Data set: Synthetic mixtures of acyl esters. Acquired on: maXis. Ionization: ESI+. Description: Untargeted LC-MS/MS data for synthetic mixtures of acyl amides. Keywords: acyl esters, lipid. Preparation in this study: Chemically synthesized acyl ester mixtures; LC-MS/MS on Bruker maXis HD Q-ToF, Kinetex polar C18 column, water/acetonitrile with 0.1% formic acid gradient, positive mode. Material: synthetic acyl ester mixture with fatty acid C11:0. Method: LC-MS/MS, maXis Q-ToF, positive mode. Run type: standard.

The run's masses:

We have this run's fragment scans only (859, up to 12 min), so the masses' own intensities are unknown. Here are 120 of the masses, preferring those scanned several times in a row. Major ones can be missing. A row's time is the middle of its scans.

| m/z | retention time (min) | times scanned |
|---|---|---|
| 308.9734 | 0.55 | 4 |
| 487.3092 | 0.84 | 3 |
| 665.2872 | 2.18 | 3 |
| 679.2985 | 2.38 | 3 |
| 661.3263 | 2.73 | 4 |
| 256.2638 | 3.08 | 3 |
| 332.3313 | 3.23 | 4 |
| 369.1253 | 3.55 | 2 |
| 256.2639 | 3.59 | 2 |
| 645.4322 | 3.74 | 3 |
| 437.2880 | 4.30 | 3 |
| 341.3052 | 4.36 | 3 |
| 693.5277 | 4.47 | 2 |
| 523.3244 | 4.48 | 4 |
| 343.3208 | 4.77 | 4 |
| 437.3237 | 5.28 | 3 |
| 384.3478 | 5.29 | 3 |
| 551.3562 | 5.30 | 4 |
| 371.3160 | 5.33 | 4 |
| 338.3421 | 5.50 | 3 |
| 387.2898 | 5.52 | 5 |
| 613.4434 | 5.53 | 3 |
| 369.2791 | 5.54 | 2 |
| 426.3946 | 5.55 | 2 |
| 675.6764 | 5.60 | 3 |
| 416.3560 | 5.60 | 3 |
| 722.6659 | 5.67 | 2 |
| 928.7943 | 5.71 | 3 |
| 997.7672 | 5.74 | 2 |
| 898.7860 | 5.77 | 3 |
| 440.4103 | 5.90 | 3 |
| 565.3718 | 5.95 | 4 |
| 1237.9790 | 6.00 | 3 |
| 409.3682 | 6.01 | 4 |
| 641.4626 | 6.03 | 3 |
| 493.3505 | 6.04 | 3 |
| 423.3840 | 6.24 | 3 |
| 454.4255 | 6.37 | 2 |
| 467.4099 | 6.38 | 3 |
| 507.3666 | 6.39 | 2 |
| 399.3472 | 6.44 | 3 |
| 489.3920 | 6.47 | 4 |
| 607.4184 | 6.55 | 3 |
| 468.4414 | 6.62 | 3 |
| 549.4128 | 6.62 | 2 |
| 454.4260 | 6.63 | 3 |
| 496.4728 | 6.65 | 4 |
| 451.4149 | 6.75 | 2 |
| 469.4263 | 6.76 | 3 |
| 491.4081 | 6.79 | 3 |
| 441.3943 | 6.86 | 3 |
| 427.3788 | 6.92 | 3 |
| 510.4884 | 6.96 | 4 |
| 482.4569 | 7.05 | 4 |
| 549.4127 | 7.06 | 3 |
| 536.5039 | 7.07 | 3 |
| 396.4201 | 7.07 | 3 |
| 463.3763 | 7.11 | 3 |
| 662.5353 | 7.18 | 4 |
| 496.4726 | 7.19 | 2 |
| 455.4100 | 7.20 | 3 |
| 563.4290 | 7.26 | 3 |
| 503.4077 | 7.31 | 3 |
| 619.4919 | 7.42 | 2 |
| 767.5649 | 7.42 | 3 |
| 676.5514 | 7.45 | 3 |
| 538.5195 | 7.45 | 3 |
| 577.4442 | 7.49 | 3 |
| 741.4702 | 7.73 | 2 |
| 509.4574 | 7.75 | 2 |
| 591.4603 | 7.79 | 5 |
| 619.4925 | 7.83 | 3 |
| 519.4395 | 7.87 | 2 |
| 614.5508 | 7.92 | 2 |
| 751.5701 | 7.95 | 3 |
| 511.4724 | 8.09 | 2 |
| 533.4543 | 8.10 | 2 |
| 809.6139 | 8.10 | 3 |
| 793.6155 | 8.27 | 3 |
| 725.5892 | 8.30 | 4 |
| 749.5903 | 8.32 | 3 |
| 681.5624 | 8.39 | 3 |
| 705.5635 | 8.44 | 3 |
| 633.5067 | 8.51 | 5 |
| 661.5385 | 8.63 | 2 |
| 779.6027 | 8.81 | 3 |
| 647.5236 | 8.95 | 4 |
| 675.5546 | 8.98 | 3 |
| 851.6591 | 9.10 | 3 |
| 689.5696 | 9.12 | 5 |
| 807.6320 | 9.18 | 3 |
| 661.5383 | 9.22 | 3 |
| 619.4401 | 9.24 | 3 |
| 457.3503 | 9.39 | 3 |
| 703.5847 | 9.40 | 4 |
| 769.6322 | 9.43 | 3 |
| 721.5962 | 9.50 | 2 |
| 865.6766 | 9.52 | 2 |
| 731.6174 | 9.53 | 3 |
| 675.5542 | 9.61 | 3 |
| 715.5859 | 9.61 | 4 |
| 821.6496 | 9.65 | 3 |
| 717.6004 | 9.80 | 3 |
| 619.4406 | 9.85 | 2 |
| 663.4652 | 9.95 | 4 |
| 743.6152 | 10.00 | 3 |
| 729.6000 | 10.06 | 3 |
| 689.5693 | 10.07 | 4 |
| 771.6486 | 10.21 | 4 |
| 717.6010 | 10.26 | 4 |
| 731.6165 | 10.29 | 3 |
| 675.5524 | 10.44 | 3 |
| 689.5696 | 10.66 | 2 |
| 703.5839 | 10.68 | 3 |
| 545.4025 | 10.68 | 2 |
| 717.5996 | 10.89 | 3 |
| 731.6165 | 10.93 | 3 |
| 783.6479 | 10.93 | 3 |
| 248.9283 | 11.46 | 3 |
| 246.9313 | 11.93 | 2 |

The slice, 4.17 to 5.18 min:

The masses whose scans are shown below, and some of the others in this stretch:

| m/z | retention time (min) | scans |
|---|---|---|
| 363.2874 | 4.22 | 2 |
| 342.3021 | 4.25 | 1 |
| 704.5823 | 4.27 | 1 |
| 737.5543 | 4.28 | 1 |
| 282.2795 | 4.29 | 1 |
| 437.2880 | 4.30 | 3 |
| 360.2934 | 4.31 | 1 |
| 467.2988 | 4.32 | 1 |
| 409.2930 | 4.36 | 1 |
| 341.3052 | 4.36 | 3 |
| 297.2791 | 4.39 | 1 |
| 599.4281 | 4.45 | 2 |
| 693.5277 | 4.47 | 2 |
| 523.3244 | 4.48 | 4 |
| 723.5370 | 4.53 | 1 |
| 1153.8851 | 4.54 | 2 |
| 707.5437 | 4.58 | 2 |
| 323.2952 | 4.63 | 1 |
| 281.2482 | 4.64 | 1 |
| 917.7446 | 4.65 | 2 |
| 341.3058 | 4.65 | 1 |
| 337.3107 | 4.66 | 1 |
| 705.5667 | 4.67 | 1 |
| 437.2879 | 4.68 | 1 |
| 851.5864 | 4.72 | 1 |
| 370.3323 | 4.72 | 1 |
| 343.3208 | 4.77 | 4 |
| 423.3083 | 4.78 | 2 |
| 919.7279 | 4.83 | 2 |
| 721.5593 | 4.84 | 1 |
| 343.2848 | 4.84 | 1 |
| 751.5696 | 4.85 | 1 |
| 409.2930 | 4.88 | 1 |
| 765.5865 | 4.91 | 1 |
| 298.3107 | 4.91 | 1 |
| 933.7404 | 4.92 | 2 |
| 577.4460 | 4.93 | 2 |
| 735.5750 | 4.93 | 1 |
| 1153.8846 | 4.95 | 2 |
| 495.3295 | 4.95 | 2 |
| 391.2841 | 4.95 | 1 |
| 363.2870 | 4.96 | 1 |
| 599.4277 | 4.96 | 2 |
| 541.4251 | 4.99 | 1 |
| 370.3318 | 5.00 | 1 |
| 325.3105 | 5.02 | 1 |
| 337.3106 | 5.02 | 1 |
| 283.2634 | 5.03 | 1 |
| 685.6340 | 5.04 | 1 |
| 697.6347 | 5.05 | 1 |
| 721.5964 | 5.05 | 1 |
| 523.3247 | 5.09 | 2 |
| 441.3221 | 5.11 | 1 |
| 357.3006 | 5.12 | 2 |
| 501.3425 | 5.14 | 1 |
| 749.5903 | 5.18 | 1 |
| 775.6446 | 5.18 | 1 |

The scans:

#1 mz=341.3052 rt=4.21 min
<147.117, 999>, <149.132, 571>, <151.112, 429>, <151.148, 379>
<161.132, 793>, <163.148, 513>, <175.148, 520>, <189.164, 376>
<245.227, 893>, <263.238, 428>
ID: C21H41O3+; most likely C21H40O3 as [M+H]+. No structure assigned. (p = 1.00). Class: Fatty Acyls.
Annotated peaks:
  m/z 147.117 C11H15+
  m/z 149.132 C11H17+
  m/z 151.112 C10H15O+
  m/z 151.148 C11H19+ loss of C10H22O3
  m/z 161.132 C12H17+
  m/z 163.148 C12H19+
  m/z 175.148 C13H19+
  m/z 245.227 C18H29+
  m/z 263.238 C18H31O+

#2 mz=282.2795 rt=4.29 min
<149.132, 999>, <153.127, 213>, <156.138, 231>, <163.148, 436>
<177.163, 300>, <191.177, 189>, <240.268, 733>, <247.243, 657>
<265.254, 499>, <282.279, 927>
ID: C18H36NO+; most likely C18H35NO as [M+H]+. No structure assigned. (p = 0.92).
Annotated peaks:
  m/z 149.132 C11H17+
  m/z 153.127 C10H17O+ loss of C8H19N
  m/z 156.138 C9H18NO+ loss of C9H18
  m/z 240.268 C16H34N+ loss of C2H2O
  m/z 247.243 C18H31+ loss of H2O + NH3
  m/z 265.254 C18H33O+ loss of NH3
  m/z 282.279 C18H36NO+ precursor

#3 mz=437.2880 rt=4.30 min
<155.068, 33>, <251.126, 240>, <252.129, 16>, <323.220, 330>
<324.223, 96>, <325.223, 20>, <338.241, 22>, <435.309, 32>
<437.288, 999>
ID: C23H42NaO6+; most likely C23H42O6 as [M+Na]+. No structure assigned. (p = 0.98). Class: Fatty Acyls.
Annotated peaks:
  m/z 155.068 C6H12NaO3+
  m/z 251.126 C12H20NaO4+ loss of C11H22O2
  m/z 323.220 C17H32NaO4+ loss of C6H10O2
  m/z 437.288 C23H42NaO6+ precursor

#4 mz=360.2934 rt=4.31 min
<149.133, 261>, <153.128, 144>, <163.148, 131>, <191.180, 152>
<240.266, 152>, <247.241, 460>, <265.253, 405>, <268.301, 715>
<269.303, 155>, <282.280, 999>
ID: Low-mass fragments fit 153.128 C10H17O+, 149.133 C11H17+. Formula candidates: C20H42NO2S+, score 0.24. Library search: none.

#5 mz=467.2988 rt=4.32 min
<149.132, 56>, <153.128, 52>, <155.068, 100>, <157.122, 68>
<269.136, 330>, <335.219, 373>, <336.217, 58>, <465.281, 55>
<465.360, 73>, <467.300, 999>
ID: C24H44NaO7+; most likely C24H44O7 as [M+Na]+. No structure assigned. (p = 0.77).
Annotated peaks:
  m/z 149.132 C11H17+
  m/z 153.128 C10H17O+
  m/z 155.068 C6H12NaO3+
  m/z 157.122 C9H17O2+
  m/z 269.136 C12H22NaO5+ loss of C12H22O2
  m/z 335.219 C18H32NaO4+ loss of C6H12O3
  m/z 467.300 C24H44NaO7+ precursor

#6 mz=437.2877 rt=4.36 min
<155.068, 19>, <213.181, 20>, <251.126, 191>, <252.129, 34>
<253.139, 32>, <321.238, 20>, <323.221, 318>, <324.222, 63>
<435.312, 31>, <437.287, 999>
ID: C23H42NaO6+; most likely C23H42O6 as [M+Na]+. No structure assigned. (p = 0.97). Class: Fatty Acyls.
Annotated peaks:
  m/z 155.068 C6H12NaO3+
  m/z 251.126 C12H20NaO4+ loss of C11H22O2
  m/z 323.221 C19H31O4+
  m/z 437.287 C23H42NaO6+ precursor

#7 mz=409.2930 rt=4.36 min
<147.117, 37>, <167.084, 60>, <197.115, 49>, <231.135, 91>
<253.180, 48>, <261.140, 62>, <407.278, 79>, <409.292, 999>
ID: Ion formula C22H42NaO5+; adduct and structure open. Another ion of the same compound would help confirm this.

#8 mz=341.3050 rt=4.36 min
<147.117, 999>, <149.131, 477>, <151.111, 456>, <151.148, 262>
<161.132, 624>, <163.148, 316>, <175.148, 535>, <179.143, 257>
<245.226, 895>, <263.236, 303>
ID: C21H41O3+; most likely C21H40O3 as [M+H]+. No structure assigned. (p = 1.00). Class: Fatty Acyls.
Structure candidates for C21H40O3 [M+H]+, most likely first:
  12-propan-2-yloxyoctadec-9-enoic acid, CCCCCCC(CC=CCCCCCCCC(=O)O)OC(C)C: 10%
  something else: 90%
Annotated peaks:
  m/z 147.117 C11H15+
  m/z 151.111 C10H15O+
  m/z 151.148 C11H19+ loss of C10H22O3
  m/z 161.132 C12H17+
  m/z 163.148 C12H19+
  m/z 175.148 C13H19+
  m/z 179.143 C12H19O+
  m/z 245.226 C18H29+
  m/z 263.236 C18H31O+

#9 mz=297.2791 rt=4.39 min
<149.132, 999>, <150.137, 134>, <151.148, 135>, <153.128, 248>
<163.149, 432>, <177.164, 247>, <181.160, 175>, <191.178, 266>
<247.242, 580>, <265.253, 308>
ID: C19H37O2+; most likely C19H36O2 as [M+H]+. No structure assigned. (p = 0.96). Class: Fatty Acyls.
Annotated peaks:
  m/z 149.132 C11H17+
  m/z 151.148 C11H19+ loss of C8H18O2
  m/z 153.128 C10H17O+ loss of C9H20O
  m/z 163.149 C12H19+
  m/z 181.160 C12H21O+ loss of C7H16O
  m/z 247.242 C18H31+
  m/z 265.253 C18H33O+ loss of CH4O

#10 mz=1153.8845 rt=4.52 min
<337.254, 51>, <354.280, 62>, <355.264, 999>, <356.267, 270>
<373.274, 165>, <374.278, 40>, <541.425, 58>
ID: Tentative composition C70H121O12+. (p = 0.60).
Annotated peaks:
  m/z 337.254 C24H33O+
  m/z 355.264 C24H35O2+
  m/z 373.274 C24H37O3+

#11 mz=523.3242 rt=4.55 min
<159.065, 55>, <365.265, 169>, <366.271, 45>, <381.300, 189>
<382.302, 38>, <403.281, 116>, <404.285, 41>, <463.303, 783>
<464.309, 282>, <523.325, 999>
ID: [M+Na]+ of C27H48O8; a weak lead is 2,3-diacetyloxypropyl 12-acetyloxyoctadecanoate, CCCCCCC(CCCCCCCCCCC(=O)OCC(COC(C)=O)OC(C)=O)OC(C)=O or something close to it. (p = 0.52).
Structure candidates for C27H48O8 [M+Na]+, most likely first:
  2,3-diacetyloxypropyl 12-acetyloxyoctadecanoate, CCCCCCC(CCCCCCCCCCC(=O)OCC(COC(C)=O)OC(C)=O)OC(C)=O: 37%
  1,3-diacetyloxypropan-2-yl 12-acetyloxyoctadecanoate, CCCCCCC(CCCCCCCCCCC(=O)OC(COC(C)=O)COC(C)=O)OC(C)=O: 7%
  CCCCCCCC(CCCCCCCCCC(=O)OCC(COC(C)=O)OC(C)=O)OC(C)=O: 6%
  2,3-diacetyloxypropyl 3-acetyloxyoctadecanoate, CCCCCCCCCCCCCCCC(CC(=O)OCC(COC(C)=O)OC(C)=O)OC(C)=O: 3%
  something else: 47%
Annotated peaks:
  m/z 159.065 C7H11O4+
  m/z 365.265 C20H38NaO4+ loss of C7H10O4
  m/z 381.300 C23H41O4+ loss of C4H7NaO4
  m/z 403.281 C23H40NaO4+ loss of C4H8O4
  m/z 463.303 C25H44NaO6+ loss of C2H4O2
  m/z 523.325 C27H48NaO8+ precursor

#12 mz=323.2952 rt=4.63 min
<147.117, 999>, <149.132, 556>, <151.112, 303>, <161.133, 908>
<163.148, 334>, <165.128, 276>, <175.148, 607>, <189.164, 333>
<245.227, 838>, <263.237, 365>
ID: Tentatively the lipid FA 18:2 ester of isopropanol (C21H38O2, [M+H]+). (p = 0.63).
Annotated peaks:
  m/z 147.117 C11H15+
  m/z 149.132 C11H17+ loss of C10H22O2
  m/z 151.112 C10H15O+ loss of C11H24O
  m/z 161.133 C12H17+
  m/z 163.148 C12H19+ loss of C9H20O2
  m/z 165.128 C11H17O+ loss of C10H22O
  m/z 175.148 C13H19+
  m/z 245.227 C18H29+
  m/z 263.237 C18H31O+ loss of C3H8O

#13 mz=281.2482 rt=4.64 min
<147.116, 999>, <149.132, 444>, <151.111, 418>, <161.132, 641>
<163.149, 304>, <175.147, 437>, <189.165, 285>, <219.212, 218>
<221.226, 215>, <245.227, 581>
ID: C18H33O2+; most likely C18H32O2 as [M+H]+. No structure assigned. (p = 0.91).
Annotated peaks:
  m/z 147.116 C11H15+
  m/z 149.132 C11H17+ loss of C7H16O2
  m/z 151.111 C10H15O+ loss of C8H18O
  m/z 163.149 C12H19+ loss of C6H14O2
  m/z 219.212 C16H27+ loss of C2H6O2
  m/z 221.226 C16H29+ loss of C2H4O2
  m/z 245.227 C18H29+ loss of 2 H2O

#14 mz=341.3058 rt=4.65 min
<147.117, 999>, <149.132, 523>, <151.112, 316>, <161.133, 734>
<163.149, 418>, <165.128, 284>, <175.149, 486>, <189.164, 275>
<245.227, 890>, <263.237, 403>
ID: C21H41O3+; most likely C21H40O3 as [M+H]+. No structure assigned. (p = 1.00).
Structure candidates for C21H40O3 [M+H]+, most likely first:
  12-propan-2-yloxyoctadec-9-enoic acid, CCCCCCC(CC=CCCCCCCCC(=O)O)OC(C)C: 10%
  something else: 90%
Annotated peaks:
  m/z 147.117 C11H15+
  m/z 149.132 C11H17+
  m/z 151.112 C10H15O+
  m/z 161.133 C12H17+
  m/z 163.149 C12H19+
  m/z 165.128 C11H17O+
  m/z 175.149 C13H19+
  m/z 245.227 C18H29+
  m/z 263.237 C18H31O+

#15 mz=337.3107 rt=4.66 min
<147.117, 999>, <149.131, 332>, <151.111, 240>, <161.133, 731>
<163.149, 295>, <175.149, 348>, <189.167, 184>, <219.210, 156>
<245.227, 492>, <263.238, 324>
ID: Formula candidates: C22H41O2+, score 0.47. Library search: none.

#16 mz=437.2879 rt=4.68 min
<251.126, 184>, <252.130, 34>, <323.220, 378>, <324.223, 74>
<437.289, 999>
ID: C23H42NaO6+; most likely C23H42O6 as [M+Na]+. No structure assigned. (p = 0.98).
Annotated peaks:
  m/z 251.126 C12H20NaO4+ loss of C11H22O2
  m/z 323.220 C17H32NaO4+ loss of C6H10O2
  m/z 437.289 C23H42NaO6+ precursor

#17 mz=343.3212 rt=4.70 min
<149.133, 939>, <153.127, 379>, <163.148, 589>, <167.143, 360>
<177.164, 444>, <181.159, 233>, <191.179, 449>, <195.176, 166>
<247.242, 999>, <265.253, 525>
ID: C21H43O3+; most likely C21H42O3 as [M+H]+. No structure assigned. (p = 0.99). Class: Fatty Acyls.
Annotated peaks:
  m/z 149.133 C11H17+
  m/z 153.127 C10H17O+
  m/z 163.148 C12H19+
  m/z 167.143 C11H19O+
  m/z 177.164 C13H21+
  m/z 181.159 C12H21O+
  m/z 247.242 C18H31+
  m/z 265.253 C18H33O+

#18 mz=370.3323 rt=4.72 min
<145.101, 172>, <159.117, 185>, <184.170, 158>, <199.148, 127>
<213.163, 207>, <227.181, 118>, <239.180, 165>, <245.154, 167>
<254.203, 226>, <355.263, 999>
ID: Ion formula C22H44NO3+; adduct and structure open. A better scan would help confirm this. Some main peaks are unassigned, so the spectrum may be mixed.

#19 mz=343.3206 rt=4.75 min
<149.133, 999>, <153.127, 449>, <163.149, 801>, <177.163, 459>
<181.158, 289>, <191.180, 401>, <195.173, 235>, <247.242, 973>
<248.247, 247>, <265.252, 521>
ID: C21H43O3+; most likely C21H42O3 as [M+H]+. No structure assigned. (p = 0.99).
Annotated peaks:
  m/z 149.133 C11H17+
  m/z 153.127 C10H17O+
  m/z 163.149 C12H19+
  m/z 181.158 C12H21O+
  m/z 247.242 C18H31+
  m/z 265.252 C18H33O+

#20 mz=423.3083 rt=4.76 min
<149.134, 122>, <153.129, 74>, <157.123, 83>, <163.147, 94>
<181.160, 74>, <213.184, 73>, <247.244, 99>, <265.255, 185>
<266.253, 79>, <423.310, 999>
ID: Tentative composition C23H44NaO5+. A better scan would help confirm this.

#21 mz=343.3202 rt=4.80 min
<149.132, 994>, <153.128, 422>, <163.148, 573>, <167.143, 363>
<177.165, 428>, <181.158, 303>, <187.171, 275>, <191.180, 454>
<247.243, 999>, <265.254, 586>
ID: C21H43O3+; most likely C21H42O3 as [M+H]+. No structure assigned. (p = 0.99). Class: Fatty Acyls.
Annotated peaks:
  m/z 149.132 C11H17+
  m/z 153.128 C10H17O+
  m/z 163.148 C12H19+
  m/z 167.143 C11H19O+
  m/z 177.165 C13H21+
  m/z 181.158 C12H21O+
  m/z 247.243 C18H31+
  m/z 265.254 C18H33O+

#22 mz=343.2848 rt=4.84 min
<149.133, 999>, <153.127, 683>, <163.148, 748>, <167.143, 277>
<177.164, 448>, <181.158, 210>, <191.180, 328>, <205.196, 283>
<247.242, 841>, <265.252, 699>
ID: C20H39O4+; most likely C20H38O4 as [M+H]+. No structure assigned. (p = 1.00). Class: Fatty Acyls.
Annotated peaks:
  m/z 149.133 C11H17+
  m/z 153.127 C10H17O+ loss of C10H22O3
  m/z 163.148 C12H19+
  m/z 167.143 C11H19O+ loss of C9H20O3
  m/z 177.164 C13H21+
  m/z 181.158 C12H21O+ loss of C8H18O3
  m/z 247.242 C18H31+
  m/z 265.252 C18H33O+ loss of C2H6O3

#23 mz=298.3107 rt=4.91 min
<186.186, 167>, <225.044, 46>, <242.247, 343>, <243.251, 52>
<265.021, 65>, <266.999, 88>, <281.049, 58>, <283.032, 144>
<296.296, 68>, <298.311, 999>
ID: Ion formula C19H40NO+; adduct and structure open.

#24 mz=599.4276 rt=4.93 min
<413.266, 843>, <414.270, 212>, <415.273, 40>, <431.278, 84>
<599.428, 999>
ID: Likely CCCCCCCCCCC(=O)OC1CCC2(C)C(C1)CC(O)C1C2CC(O)C2(C)C(C(C)CCC(=O)O)CCC12 or a close isomer (C35H60O6, [M+Na]+). (p = 0.72). Class: Steroids and steroid derivatives. Another ion of the same compound would help confirm this.
Annotated peaks:
  m/z 413.266 C24H38NaO4+ loss of C11H22O2
  m/z 599.428 C35H60NaO6+ precursor

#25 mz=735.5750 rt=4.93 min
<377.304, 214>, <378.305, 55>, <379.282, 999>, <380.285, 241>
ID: Ion formula C42H80NaO8+; adduct and structure open. (p = 0.95). Class: Glycerolipids.
Annotated peaks:
  m/z 377.304 C22H42NaO3+
  m/z 379.282 C21H40NaO4+

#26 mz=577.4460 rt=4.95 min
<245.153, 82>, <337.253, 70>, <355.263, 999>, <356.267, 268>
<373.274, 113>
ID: Comes out with scan 24, and the two masses fit one molecule, C35H60O6, as [M+Na]+ there and [M+H]+ here. That would make the ion C35H61O6+.

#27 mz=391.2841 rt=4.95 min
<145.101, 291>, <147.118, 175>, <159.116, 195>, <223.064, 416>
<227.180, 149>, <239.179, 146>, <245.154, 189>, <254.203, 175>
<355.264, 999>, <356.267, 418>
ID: Ion formula C24H39O4+; adduct and structure open. (p = 1.00). Class: Steroids and steroid derivatives.
Structure candidates for C24H38O4 [M+H]+, most likely first:
  3a,7k-chenodeoxy-cholic-acid, CC(CCC(=O)O)C1CCC2C3C(=O)CC4CC(O)CCC4(C)C3CCC12C: 7%
  12alpha-hydroxy-3-oxo-5beta-cholan-24-oate, CC(CCC(=O)O)C1CCC2C3CCC4CC(=O)CCC4(C)C3CC(O)C12C: 6%
  3beta-Hydroxy-11-oxo-5beta-cholan-24-oic Acid, CC(CCC(=O)O)C1CCC2C3CCC4CC(O)CCC4(C)C3C(=O)CC12C: 4%
  something else: 83%
Annotated peaks:
  m/z 145.101 C11H13+
  m/z 159.116 C12H15+
  m/z 227.180 C17H23+ loss of C7H16O4
  m/z 245.154 C16H21O2+ loss of C8H18O2
  m/z 254.203 C19H26+•
  m/z 355.264 C24H35O2+ loss of 2 H2O

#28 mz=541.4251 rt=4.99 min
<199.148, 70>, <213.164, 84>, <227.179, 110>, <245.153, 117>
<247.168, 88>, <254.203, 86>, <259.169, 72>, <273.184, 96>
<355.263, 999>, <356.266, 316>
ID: Tentative composition C35H57O4+. (p = 0.52).
Annotated peaks:
  m/z 199.148 C15H19+
  m/z 213.164 C16H21+
  m/z 227.179 C17H23+
  m/z 245.153 C16H21O2+
  m/z 259.169 C17H23O2+
  m/z 355.263 C24H35O2+ loss of C11H22O2

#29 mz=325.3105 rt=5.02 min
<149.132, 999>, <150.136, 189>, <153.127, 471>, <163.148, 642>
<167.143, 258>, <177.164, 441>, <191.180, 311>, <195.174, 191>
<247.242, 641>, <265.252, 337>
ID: C21H41O2+; most likely C21H40O2 as [M+H]+. No structure assigned. (p = 0.91). Class: Fatty Acyls.
Annotated peaks:
  m/z 149.132 C11H17+
  m/z 153.127 C10H17O+ loss of C11H24O
  m/z 163.148 C12H19+
  m/z 167.143 C11H19O+ loss of C10H22O
  m/z 177.164 C13H21+
  m/z 195.174 C13H23O+ loss of C8H18O
  m/z 247.242 C18H31+
  m/z 265.252 C18H33O+ loss of C3H8O

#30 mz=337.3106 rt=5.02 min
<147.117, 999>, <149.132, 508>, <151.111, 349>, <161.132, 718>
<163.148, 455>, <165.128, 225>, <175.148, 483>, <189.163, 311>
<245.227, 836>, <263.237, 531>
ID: C22H41O2+; most likely C22H40O2 as [M+H]+. No structure assigned. (p = 0.97). Class: Fatty Acyls.
Annotated peaks:
  m/z 147.117 C11H15+
  m/z 149.132 C11H17+ loss of C11H24O2
  m/z 151.111 C10H15O+ loss of C12H26O
  m/z 161.132 C12H17+
  m/z 163.148 C12H19+ loss of C10H22O2
  m/z 165.128 C11H17O+ loss of C11H24O
  m/z 175.148 C13H19+
  m/z 263.237 C18H31O+ loss of C4H10O

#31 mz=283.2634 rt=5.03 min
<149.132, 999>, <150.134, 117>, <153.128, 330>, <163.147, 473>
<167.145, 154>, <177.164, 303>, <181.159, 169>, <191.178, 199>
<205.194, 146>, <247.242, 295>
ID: C18H35O2+; most likely C18H34O2 as [M+H]+. No structure assigned. (p = 0.99). Class: Fatty Acyls.
Annotated peaks:
  m/z 149.132 C11H17+
  m/z 153.128 C10H17O+ loss of C8H18O
  m/z 181.159 C12H21O+ loss of C6H14O
  m/z 247.242 C18H31+ loss of 2 H2O

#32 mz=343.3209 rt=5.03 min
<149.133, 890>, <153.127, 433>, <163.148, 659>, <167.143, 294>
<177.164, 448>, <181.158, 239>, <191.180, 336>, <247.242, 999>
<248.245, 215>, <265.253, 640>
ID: C21H43O3+; most likely C21H42O3 as [M+H]+. No structure assigned. (p = 0.99).
Annotated peaks:
  m/z 149.133 C11H17+
  m/z 153.127 C10H17O+
  m/z 163.148 C12H19+
  m/z 167.143 C11H19O+
  m/z 177.164 C13H21+
  m/z 181.158 C12H21O+
  m/z 247.242 C18H31+
  m/z 265.253 C18H33O+

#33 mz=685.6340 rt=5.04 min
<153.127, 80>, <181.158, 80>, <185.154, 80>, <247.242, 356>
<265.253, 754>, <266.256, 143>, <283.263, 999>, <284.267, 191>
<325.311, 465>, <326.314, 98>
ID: Ion formula C42H85O6+; adduct and structure open. (p = 0.91). Class: Fatty Acyls.
Annotated peaks:
  m/z 153.127 C10H17O+
  m/z 181.158 C12H21O+
  m/z 185.154 C11H21O2+
  m/z 247.242 C18H31+
  m/z 265.253 C18H33O+
  m/z 283.263 C18H35O2+
  m/z 325.311 C21H41O2+

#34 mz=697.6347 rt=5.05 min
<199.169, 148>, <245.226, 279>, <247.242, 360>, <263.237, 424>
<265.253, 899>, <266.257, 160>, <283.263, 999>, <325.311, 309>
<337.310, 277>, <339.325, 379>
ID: Formula candidates: C43H85O6+, score 0.88. If right, neutral C43H84O6, [M+H]+. Under C43H85O6+: fragments: 339.325 C22H43O2+, 337.310 C22H41O2+, 325.311 C21H41O2+, 283.263 C18H35O2+, 265.253 C18H33O+, 263.237 C18H31O+, 247.242 C18H31+, 245.226 C18H29+, 199.169 C12H23O2+. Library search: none.

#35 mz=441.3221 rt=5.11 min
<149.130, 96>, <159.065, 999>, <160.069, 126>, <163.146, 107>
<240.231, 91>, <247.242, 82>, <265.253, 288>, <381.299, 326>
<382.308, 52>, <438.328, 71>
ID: Tentative composition C25H45O6+.
Annotated peaks:
  m/z 159.065 C7H11O4+
  m/z 247.242 C18H31+ loss of C7H14O6
  m/z 265.253 C18H33O+ loss of C7H12O5
  m/z 381.299 C23H41O4+ loss of C2H4O2

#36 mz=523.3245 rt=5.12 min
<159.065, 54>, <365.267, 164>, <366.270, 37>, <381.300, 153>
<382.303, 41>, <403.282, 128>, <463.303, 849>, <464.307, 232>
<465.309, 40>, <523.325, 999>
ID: [M+Na]+ of C27H48O8; a weak lead is 2,3-diacetyloxypropyl 12-acetyloxyoctadecanoate, CCCCCCC(CCCCCCCCCCC(=O)OCC(COC(C)=O)OC(C)=O)OC(C)=O or something close to it. (p = 0.52).
Structure candidates for C27H48O8 [M+Na]+, most likely first:
  2,3-diacetyloxypropyl 12-acetyloxyoctadecanoate, CCCCCCC(CCCCCCCCCCC(=O)OCC(COC(C)=O)OC(C)=O)OC(C)=O: 37%
  1,3-diacetyloxypropan-2-yl 12-acetyloxyoctadecanoate, CCCCCCC(CCCCCCCCCCC(=O)OC(COC(C)=O)COC(C)=O)OC(C)=O: 7%
  CCCCCCCC(CCCCCCCCCC(=O)OCC(COC(C)=O)OC(C)=O)OC(C)=O: 6%
  2,3-diacetyloxypropyl 3-acetyloxyoctadecanoate, CCCCCCCCCCCCCCCC(CC(=O)OCC(COC(C)=O)OC(C)=O)OC(C)=O: 3%
  something else: 47%
Annotated peaks:
  m/z 159.065 C7H11O4+
  m/z 365.267 C20H38NaO4+ loss of C7H10O4
  m/z 381.300 C23H41O4+ loss of C4H7NaO4
  m/z 403.282 C23H40NaO4+ loss of C4H8O4
  m/z 463.303 C25H44NaO6+ loss of C2H4O2
  m/z 523.325 C27H48NaO8+ precursor

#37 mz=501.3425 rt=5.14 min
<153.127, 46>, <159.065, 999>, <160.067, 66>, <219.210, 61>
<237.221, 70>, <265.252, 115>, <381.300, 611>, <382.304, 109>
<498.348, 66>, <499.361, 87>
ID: Comes out with scan 36, and the two masses fit one molecule, C27H48O8, as [M+Na]+ there and [M+H]+ here. That would make the ion C27H49O8+.
Structure candidates for C27H48O8 [M+H]+, most likely first:
  2,3-diacetyloxypropyl 12-acetyloxyoctadecanoate, CCCCCCC(CCCCCCCCCCC(=O)OCC(COC(C)=O)OC(C)=O)OC(C)=O: 25%
  CCCCCCCC(CCCCCCCCCC(=O)OCC(COC(C)=O)OC(C)=O)OC(C)=O: 6%
  2,3-diacetyloxypropyl 3-acetyloxyoctadecanoate, CCCCCCCCCCCCCCCC(CC(=O)OCC(COC(C)=O)OC(C)=O)OC(C)=O: 5%
  2,3-diacetyloxypropyl 9-acetyloxyoctadecanoate, CCCCCCCCCC(CCCCCCCC(=O)OCC(COC(C)=O)OC(C)=O)OC(C)=O: 4%
  something else: 60%
Annotated peaks:
  m/z 153.127 C10H17O+
  m/z 159.065 C7H11O4+
  m/z 219.210 C16H27+
  m/z 237.221 C16H29O+
  m/z 265.252 C18H33O+
  m/z 381.300 C23H41O4+ loss of C4H8O4

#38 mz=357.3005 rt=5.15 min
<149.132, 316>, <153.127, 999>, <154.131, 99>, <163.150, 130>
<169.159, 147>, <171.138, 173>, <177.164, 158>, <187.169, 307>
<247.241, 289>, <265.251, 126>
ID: Likely 3-hydroxy decanoic acid-C11:0, CCCCCCCCCCC(=O)OC(CCCCCCC)CC(=O)O or a close isomer (C21H40O4, [M+H]+). (p = 0.88). Class: Fatty Acyls.
Structure candidates for C21H40O4 [M+H]+, most likely first:
  3-hydroxy decanoic acid-C11:0, CCCCCCCCCCC(=O)OC(CCCCCCC)CC(=O)O: 20%
  3-decanoyloxyundecanoic acid, CCCCCCCCCC(=O)OC(CCCCCCCC)CC(=O)O: 4%
  3-heptanoyloxytetradecanoic acid, CCCCCCCCCCCC(CC(=O)O)OC(=O)CCCCCC: 4%
  something else: 72%
Annotated peaks:
  m/z 149.132 C11H17+
  m/z 153.127 C10H17O+
  m/z 169.159 C11H21O+ loss of C10H20O3
  m/z 171.138 C10H19O2+ loss of C11H22O2
  m/z 177.164 C13H21+
  m/z 187.169 C11H23O2+ loss of C10H18O2

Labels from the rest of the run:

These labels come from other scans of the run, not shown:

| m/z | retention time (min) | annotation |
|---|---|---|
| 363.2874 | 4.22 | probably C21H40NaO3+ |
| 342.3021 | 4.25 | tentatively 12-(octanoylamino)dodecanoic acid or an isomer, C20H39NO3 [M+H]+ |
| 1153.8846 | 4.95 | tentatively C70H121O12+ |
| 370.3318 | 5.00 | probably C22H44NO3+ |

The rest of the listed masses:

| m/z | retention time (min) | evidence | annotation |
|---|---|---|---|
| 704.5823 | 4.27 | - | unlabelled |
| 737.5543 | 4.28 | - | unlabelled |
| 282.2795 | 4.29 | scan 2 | probably C18H35NO [M+H]+ |
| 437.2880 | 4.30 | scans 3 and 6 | probably C23H42O6 [M+Na]+ |
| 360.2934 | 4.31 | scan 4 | unlabelled |
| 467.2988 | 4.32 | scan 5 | probably C24H44O7 [M+Na]+ |
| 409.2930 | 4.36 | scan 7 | probably C22H42NaO5+ |
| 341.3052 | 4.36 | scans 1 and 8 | probably C21H40O3 [M+H]+ |
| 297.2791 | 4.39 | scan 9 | probably C19H36O2 [M+H]+ |
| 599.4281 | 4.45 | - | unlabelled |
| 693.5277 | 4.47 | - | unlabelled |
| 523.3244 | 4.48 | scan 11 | tentatively 2,3-diacetyloxypropyl 12-acetyloxyoctadecanoate or an isomer, C27H48O8 [M+Na]+ |
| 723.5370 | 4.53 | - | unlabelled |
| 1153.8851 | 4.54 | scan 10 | tentatively C70H121O12+ |
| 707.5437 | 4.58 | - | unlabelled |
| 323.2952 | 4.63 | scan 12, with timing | tentatively FA 18:2 ester of isopropanol, C21H38O2 [M+H]+, though it may just be [M+H-H2O]+ of the molecule that gives 341.3058 (C21H40O3) |
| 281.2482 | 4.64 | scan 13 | probably C18H32O2 [M+H]+ |
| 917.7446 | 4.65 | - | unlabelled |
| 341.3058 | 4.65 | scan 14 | probably C21H40O3 [M+H]+ |
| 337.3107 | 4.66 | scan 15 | unlabelled |
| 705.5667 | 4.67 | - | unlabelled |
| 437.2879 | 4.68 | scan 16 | probably C23H42O6 [M+Na]+ |
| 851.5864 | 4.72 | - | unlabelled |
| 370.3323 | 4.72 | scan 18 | probably C22H44NO3+ (the spectrum may be mixed) |
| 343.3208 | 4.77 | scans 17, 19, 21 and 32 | probably C21H42O3 [M+H]+ |
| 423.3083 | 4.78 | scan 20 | tentatively C23H44NaO5+ |
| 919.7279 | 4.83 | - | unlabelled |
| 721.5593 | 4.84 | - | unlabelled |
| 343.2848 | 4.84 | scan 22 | probably C20H38O4 [M+H]+ |
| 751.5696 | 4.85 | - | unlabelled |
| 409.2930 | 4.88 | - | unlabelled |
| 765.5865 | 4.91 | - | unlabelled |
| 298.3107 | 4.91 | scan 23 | probably C19H40NO+ |
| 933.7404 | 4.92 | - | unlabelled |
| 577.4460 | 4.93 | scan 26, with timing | probably [M+H]+ of the molecule that gives 599.4277 (C35H60O6) |
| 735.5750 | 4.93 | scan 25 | C42H80NaO8+ |
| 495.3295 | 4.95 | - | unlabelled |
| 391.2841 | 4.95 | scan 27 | C24H39O4+ |
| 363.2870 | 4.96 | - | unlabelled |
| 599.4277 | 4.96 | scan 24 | likely CCCCCCCCCCC(=O)OC1CCC2(C)C(C1)CC(O)C1C2CC(O)C2(C)C(C(C)CCC(=O)O)CCC12 or an isomer, C35H60O6 [M+Na]+ |
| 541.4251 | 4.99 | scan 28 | tentatively C35H57O4+ |
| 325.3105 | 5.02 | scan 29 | probably C21H40O2 [M+H]+ |
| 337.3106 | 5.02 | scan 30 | probably C22H40O2 [M+H]+ |
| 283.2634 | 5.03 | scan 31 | probably C18H34O2 [M+H]+ |
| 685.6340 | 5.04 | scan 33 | C42H85O6+ |
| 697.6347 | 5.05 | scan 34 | unlabelled |
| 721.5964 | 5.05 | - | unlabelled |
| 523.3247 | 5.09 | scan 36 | tentatively 2,3-diacetyloxypropyl 12-acetyloxyoctadecanoate or an isomer, C27H48O8 [M+Na]+ |
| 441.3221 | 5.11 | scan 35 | tentatively C25H45O6+ |
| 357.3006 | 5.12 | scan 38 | likely 3-hydroxy decanoic acid-C11:0 or an isomer, C21H40O4 [M+H]+ |
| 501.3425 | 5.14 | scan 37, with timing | probably [M+H]+ of the molecule that gives 523.3247 (C27H48O8) |
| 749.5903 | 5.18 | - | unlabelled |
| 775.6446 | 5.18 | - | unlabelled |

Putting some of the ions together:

- At 4.96 min, 2 masses probably come from one molecule, likely CCCCCCCCCCC(=O)OC1CCC2(C)C(C1)CC(O)C1C2CC(O)C2(C)C(C(C)CCC(=O)O)CCC12 or an isomer (C35H60O6): 599.4277 [M+Na]+ and 577.4460 [M+H]+.
- At 5.09 min, 2 masses probably come from one molecule, tentatively 2,3-diacetyloxypropyl 12-acetyloxyoctadecanoate or an isomer (C27H48O8): 523.3247 [M+Na]+ and 501.3425 [M+H]+.